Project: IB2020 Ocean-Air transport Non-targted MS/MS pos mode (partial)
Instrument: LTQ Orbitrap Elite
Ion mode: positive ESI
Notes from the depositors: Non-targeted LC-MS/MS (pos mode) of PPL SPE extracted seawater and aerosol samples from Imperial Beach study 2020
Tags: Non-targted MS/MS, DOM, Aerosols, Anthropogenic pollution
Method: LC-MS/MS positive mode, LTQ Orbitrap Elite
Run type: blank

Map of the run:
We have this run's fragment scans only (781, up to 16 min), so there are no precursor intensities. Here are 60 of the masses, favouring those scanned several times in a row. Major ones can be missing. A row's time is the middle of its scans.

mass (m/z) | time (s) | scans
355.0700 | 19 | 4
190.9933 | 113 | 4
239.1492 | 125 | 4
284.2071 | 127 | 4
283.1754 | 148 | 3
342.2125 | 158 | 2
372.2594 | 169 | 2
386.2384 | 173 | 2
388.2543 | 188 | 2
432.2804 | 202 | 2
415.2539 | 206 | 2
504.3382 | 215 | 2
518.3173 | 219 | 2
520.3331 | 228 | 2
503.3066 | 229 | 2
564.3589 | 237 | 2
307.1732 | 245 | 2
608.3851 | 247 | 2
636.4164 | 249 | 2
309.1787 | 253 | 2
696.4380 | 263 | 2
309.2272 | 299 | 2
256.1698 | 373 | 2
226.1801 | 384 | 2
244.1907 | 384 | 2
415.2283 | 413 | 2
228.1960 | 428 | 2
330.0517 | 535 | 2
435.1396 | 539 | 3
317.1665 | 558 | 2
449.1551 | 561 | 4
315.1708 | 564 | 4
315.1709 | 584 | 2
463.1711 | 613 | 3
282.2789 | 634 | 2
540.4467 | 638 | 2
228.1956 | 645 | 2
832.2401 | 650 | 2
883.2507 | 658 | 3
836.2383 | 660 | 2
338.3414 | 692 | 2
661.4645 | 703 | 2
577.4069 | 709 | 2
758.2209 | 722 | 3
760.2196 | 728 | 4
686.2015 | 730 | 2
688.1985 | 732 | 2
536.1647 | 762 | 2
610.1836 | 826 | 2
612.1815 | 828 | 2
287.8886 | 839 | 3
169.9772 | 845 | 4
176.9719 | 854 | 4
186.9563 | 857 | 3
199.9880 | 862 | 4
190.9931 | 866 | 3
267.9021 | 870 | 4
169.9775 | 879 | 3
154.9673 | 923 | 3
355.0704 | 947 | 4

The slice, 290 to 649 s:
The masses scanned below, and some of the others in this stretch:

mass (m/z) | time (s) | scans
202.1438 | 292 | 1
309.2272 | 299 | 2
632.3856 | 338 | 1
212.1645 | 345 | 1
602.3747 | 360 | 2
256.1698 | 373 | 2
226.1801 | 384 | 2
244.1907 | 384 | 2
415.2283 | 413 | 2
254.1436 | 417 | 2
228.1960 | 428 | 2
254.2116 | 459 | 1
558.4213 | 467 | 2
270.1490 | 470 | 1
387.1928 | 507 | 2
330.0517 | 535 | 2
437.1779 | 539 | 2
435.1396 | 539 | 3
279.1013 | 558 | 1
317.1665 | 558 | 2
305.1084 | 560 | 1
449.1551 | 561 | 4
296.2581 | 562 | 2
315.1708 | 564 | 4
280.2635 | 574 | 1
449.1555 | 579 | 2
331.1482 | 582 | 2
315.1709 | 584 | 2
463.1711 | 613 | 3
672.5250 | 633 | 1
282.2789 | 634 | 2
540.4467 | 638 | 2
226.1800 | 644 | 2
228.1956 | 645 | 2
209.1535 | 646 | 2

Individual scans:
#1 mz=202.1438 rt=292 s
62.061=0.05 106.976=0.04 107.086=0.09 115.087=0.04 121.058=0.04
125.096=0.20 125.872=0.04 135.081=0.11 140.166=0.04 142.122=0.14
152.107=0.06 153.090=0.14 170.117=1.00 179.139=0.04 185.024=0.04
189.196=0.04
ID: C10H20NO3+; most likely C10H19NO3 as [M+H]+. No structure assigned. Estimated probability 0.94.
Structure candidates for C10H19NO3 [M+H]+, most likely first: methyl 9-amino-9-oxononanoate, COC(=O)CCCCCCCC(N)=O: 0.42; 10-amino-10-oxodecanoic acid, NC(=O)CCCCCCCCC(=O)O: 0.03; 8-amino-3,6-dimethyl-8-oxooctanoic acid, CC(CCC(C)CC(=O)O)CC(N)=O: 0.03; none of these: 0.52
Peak formulas, by exact mass: 170.117 C9H16NO2+ loss of CH4O; 153.090 C9H13O2+; 152.107 C9H14NO+; 142.122 C8H16NO+ loss of C2H4O2; 135.081 C9H11O+; 125.096 C8H13O+ loss of C2H7NO2; 107.086 C8H11+

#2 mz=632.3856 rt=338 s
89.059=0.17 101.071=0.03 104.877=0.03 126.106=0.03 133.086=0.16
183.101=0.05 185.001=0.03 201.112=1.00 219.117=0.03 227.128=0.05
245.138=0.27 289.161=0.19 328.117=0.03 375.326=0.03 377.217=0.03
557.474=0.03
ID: C28H58NO14+; most likely C28H54O14 as [M+NH4]+. No structure assigned. Estimated probability 0.96.
Structure candidates for C28H54O14 [M+NH4]+, most likely first: O=C(CCCCCCC(=O)OCCOCCOCCOCCOCCO)OCCOCCOCCOCCOCCO (in silico): 0.13; O=C(O)CCCCCCC(=O)OCCOCCOCCOCCOCCOCCOCCOCCOCCOCCO (in silico): 0.06; none of these: 0.81
Peak formulas, by exact mass: 245.138 C12H21O5+; 201.112 C10H17O4+; 183.101 C10H15O3+; 133.086 C6H13O3+; 89.059 C4H9O2+

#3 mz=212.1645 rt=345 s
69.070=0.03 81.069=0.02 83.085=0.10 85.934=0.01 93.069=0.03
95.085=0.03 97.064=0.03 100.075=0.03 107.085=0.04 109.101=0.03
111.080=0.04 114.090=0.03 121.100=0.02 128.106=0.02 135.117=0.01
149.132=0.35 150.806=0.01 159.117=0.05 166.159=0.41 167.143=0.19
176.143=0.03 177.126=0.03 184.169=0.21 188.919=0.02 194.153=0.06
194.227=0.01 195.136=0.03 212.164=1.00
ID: The ion is C12H22NO2+. Estimated probability 1.00.
Peak formulas, by exact mass: 212.164 precursor; 194.153 C12H20NO+ loss of H2O; 184.169 C11H22NO+ loss of CO; 177.126 C12H17O+ loss of H2O + NH3; 176.143 C12H18N+ loss of 2 H2O; 167.143 C11H19O+ loss of CH3NO; 166.159 C11H20N+ loss of CH2O2; 159.117 C12H15+ loss of 2 H2O + NH3; 149.132 C11H17+ loss of CH5NO2; 128.106 C7H14NO+ loss of C5H8O; 121.100 C9H13+ loss of C3H9NO2; 114.090 C6H12NO+ loss of C6H10O; 111.080 C7H11O+ loss of C5H11NO; 109.101 C8H13+ loss of C4H9NO2; 107.085 C8H11+ loss of C4H11NO2; 100.075 C5H10NO+ loss of C7H12O; 97.064 C6H9O+ loss of C6H13NO; 95.085 C7H11+ loss of C5H11NO2; 93.069 C7H9+ loss of C5H13NO2; 83.085 C6H11+ loss of C6H11NO2; 81.069 C6H9+ loss of C6H13NO2; 69.070 C5H9+ loss of C7H13NO2

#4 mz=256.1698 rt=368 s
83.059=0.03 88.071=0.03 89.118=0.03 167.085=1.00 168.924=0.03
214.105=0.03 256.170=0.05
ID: The ion is C17H22NO+. Estimated probability 0.96. Likely class: Benzene and substituted derivatives.
Peak formulas, by exact mass: 256.170 precursor; 167.085 C13H11+ loss of C4H11NO

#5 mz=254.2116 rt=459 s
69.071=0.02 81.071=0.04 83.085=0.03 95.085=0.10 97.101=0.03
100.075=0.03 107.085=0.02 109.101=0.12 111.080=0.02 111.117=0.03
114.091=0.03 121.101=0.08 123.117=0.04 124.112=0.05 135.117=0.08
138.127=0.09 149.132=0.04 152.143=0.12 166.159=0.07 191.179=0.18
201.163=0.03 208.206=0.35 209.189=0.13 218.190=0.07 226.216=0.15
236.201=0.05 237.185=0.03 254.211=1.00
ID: The ion is C15H28NO2+. Estimated probability 0.99.
Peak formulas, by exact mass: 254.211 precursor; 237.185 C15H25O2+ loss of NH3; 236.201 C15H26NO+ loss of H2O; 226.216 C14H28NO+ loss of CO; 218.190 C15H24N+ loss of 2 H2O; 209.189 C14H25O+ loss of CH3NO; 208.206 C14H26N+ loss of CH2O2; 201.163 C15H21+ loss of 2 H2O + NH3; 191.179 C14H23+ loss of CH5NO2; 166.159 C11H20N+ loss of C4H8O2; 152.143 C10H18N+ loss of C5H10O2; 149.132 C11H17+ loss of C4H11NO2; 138.127 C9H16N+ loss of C6H12O2; 135.117 C10H15+ loss of C5H13NO2; 124.112 C8H14N+ loss of C7H14O2; 123.117 C9H15+ loss of C6H13NO2; 121.101 C9H13+ loss of C6H15NO2; 114.091 C6H12NO+ loss of C9H16O; 111.117 C8H15+ loss of C7H13NO2; 111.080 C7H11O+ loss of C8H17NO; 109.101 C8H13+ loss of C7H15NO2; 107.085 C8H11+ loss of C7H17NO2; 100.075 C5H10NO+ loss of C10H18O; 97.101 C7H13+ loss of C8H15NO2; 95.085 C7H11+ loss of C8H17NO2; 83.085 C6H11+ loss of C9H17NO2; 81.071 C6H9+ loss of C9H19NO2

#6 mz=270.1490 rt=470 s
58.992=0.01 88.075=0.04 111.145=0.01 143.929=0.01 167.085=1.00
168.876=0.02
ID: Best ion formula, uncertain: C17H20NO2+. Estimated probability 0.83.
Peak formulas, by exact mass: 167.085 C13H11+ loss of C4H9NO2

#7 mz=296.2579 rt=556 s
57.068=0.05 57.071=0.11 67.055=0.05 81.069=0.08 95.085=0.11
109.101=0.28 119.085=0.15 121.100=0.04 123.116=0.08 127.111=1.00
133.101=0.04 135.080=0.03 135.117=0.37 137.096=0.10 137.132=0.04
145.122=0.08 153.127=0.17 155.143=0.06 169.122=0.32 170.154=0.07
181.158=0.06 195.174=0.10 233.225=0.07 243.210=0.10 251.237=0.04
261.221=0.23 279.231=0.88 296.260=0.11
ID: The ion is C18H34NO2+. Estimated probability 0.98.
Peak formulas, by exact mass: 296.260 precursor; 279.231 C18H31O2+ loss of NH3; 261.221 C18H29O+ loss of H2O + NH3; 243.210 C18H27+ loss of 2 H2O + NH3; 233.225 C17H29+ loss of CH5NO2; 195.174 C13H23O+ loss of C5H11NO; 181.158 C12H21O+ loss of C6H13NO; 170.154 C10H20NO+ loss of C8H14O; 169.122 C10H17O2+ loss of C8H17N; 155.143 C10H19O+ loss of C8H15NO; 153.127 C10H17O+ loss of C8H17NO; 145.122 C8H17O2+ loss of C10H17N; 137.132 C10H17+ loss of C8H17NO2; 137.096 C9H13O+ loss of C9H21NO; 135.117 C10H15+ loss of C8H19NO2; 127.111 C8H15O+ loss of C10H19NO; 123.116 C9H15+ loss of C9H19NO2; 119.085 C9H11+; 109.101 C8H13+ loss of C10H21NO2; 95.085 C7H11+; 81.069 C6H9+; 67.055 C5H7+; 57.071 C4H9+

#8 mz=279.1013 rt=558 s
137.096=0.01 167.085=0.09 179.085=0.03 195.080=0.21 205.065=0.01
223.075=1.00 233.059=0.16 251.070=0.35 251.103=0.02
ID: The ion is C18H15O3+. Estimated probability 0.99.
Peak formulas, by exact mass: 251.070 C16H11O3+ loss of C2H4; 233.059 C16H9O2+ loss of C2H6O; 223.075 C15H11O2+ loss of C3H4O; 195.080 C14H11O+ loss of C4H4O2; 167.085 C13H11+ loss of C5H4O3

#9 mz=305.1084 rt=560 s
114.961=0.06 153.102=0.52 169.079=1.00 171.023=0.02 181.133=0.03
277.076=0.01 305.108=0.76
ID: Best structure, with high confidence: diazinon, CCOP(=S)(OCC)Oc1cc(C)nc(C(C)C)n1 (C12H21N2O3PS, [M+H]+). Estimated probability 0.93. Likely class: Carboxylic acids and derivatives.
Structure candidates for C12H21N2O3PS [M+H]+, most likely first: diazinon, CCOP(=S)(OCC)Oc1cc(C)nc(C(C)C)n1: 0.93; none of these: 0.07
Peak formulas, by exact mass: 305.108 precursor; 169.079 C8H13N2S+ loss of C4H9O3P; 114.961 H4O3PS+ loss of C12H18N2

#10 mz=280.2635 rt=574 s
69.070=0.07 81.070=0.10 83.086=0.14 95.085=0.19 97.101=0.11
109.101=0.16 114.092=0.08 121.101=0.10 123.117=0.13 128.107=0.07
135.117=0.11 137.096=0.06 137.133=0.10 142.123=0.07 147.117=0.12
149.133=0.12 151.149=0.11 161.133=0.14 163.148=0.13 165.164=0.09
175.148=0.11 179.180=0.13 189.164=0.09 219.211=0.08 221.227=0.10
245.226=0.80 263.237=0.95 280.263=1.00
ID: The ion is C18H34NO+. Estimated probability 1.00.
Peak formulas, by exact mass: 280.263 precursor; 263.237 C18H31O+ loss of NH3; 245.226 C18H29+ loss of H2O + NH3; 219.211 C16H27+ loss of C2H7NO; 179.180 C13H23+ loss of C5H11NO; 165.164 C12H21+ loss of C6H13NO; 163.148 C12H19+ loss of C6H15NO; 151.149 C11H19+ loss of C7H15NO; 149.133 C11H17+ loss of C7H17NO; 147.117 C11H15+; 142.123 C8H16NO+ loss of C10H18; 137.133 C10H17+ loss of C8H17NO; 137.096 C9H13O+ loss of C9H21N; 135.117 C10H15+ loss of C8H19NO; 128.107 C7H14NO+ loss of C11H20; 123.117 C9H15+ loss of C9H19NO; 121.101 C9H13+ loss of C9H21NO; 114.092 C6H12NO+ loss of C12H22; 109.101 C8H13+ loss of C10H21NO; 97.101 C7H13+ loss of C11H21NO; 95.085 C7H11+ loss of C11H23NO; 83.086 C6H11+ loss of C12H23NO; 81.070 C6H9+ loss of C12H25NO; 69.070 C5H9+

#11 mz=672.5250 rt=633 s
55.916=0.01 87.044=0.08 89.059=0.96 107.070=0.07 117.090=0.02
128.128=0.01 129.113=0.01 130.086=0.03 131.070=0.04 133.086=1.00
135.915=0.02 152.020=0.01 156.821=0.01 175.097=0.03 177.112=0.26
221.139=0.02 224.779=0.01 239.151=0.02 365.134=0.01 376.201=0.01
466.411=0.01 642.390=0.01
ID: C34H74NO11+; most likely C34H70O11 as [M+NH4]+. No structure assigned. Estimated probability 0.90.
Structure candidates for C34H70O11 [M+NH4]+, most likely first: CCCCCCCCCCCCCCOCCOCCOCCOCCOCCOCCOCCOCCOCCOCCO: 0.28; CCCCCCCCCCCCC(C)OCCOCCOCCOCCOCCOCCOCCOCCOCCOCCO (in silico): 0.05; none of these: 0.67
Peak formulas, by exact mass: 177.112 C8H17O4+; 133.086 C6H13O3+; 131.070 C6H11O3+; 107.070 C4H11O3+; 89.059 C4H9O2+; 87.044 C4H7O2+

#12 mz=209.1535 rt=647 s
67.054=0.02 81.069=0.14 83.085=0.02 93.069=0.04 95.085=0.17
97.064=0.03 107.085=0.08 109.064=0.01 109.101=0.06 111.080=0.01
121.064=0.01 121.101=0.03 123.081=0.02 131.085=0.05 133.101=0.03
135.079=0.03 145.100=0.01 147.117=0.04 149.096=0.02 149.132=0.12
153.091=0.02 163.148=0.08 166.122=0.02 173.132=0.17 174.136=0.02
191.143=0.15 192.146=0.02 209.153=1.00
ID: The ion is C13H21O2+. Estimated probability 1.00.
Peak formulas, by exact mass: 209.153 precursor; 191.143 C13H19O+ loss of H2O; 173.132 C13H17+ loss of 2 H2O; 163.148 C12H19+ loss of CH2O2; 153.091 C9H13O2+ loss of C4H8; 149.132 C11H17+ loss of C2H4O2; 149.096 C10H13O+ loss of C3H8O; 147.117 C11H15+ loss of C2H6O2; 145.100 C11H13+; 135.079 C9H11O+ loss of C4H10O; 133.101 C10H13+ loss of C3H8O2; 131.085 C10H11+; 123.081 C8H11O+ loss of C5H10O; 121.101 C9H13+ loss of C4H8O2; 121.064 C8H9O+ loss of C5H12O; 111.080 C7H11O+ loss of C6H10O; 109.101 C8H13+ loss of C5H8O2; 109.064 C7H9O+ loss of C6H12O; 107.085 C8H11+ loss of C5H10O2; 97.064 C6H9O+ loss of C7H12O; 95.085 C7H11+ loss of C6H10O2; 93.069 C7H9+ loss of C6H12O2; 83.085 C6H11+ loss of C7H10O2; 81.069 C6H9+ loss of C7H12O2; 67.054 C5H7+ loss of C8H14O2

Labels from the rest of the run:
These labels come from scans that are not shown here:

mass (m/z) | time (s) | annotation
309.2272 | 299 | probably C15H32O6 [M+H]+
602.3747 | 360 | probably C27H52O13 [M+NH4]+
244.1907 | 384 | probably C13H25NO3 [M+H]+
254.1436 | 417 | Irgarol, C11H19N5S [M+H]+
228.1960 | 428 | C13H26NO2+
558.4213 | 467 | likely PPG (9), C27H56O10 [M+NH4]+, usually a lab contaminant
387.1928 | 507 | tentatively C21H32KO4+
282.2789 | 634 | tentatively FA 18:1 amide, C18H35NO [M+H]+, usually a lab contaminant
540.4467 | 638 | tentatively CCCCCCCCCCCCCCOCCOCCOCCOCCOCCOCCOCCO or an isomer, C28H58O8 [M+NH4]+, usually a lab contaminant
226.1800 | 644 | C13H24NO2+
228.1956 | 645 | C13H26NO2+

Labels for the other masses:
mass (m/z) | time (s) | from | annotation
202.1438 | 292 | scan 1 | probably C10H19NO3 [M+H]+
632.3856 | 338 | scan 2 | probably C28H54O14 [M+NH4]+
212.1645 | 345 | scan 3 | C12H22NO2+
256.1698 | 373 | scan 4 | C17H22NO+
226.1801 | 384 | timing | probably [M+H-H2O]+ of the molecule that gives 244.1907 (C13H25NO3)
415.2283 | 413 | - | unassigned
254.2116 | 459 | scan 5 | C15H28NO2+
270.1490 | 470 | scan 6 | tentatively C17H20NO2+
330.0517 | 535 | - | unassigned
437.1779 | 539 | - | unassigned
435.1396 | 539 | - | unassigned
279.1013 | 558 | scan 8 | C18H15O3+
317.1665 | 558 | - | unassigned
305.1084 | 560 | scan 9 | diazinon, C12H21N2O3PS [M+H]+
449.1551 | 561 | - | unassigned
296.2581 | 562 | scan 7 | C18H34NO2+
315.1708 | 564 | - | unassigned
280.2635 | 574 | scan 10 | C18H34NO+
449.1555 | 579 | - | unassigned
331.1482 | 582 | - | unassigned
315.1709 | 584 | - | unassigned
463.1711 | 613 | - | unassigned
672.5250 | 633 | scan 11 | probably C34H70O11 [M+NH4]+
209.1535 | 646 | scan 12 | C13H21O2+

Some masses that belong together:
- At 384 s, 2 masses probably come from one molecule, C13H25NO3: 244.1907 [M+H]+ and 226.1801 [M+H-H2O]+.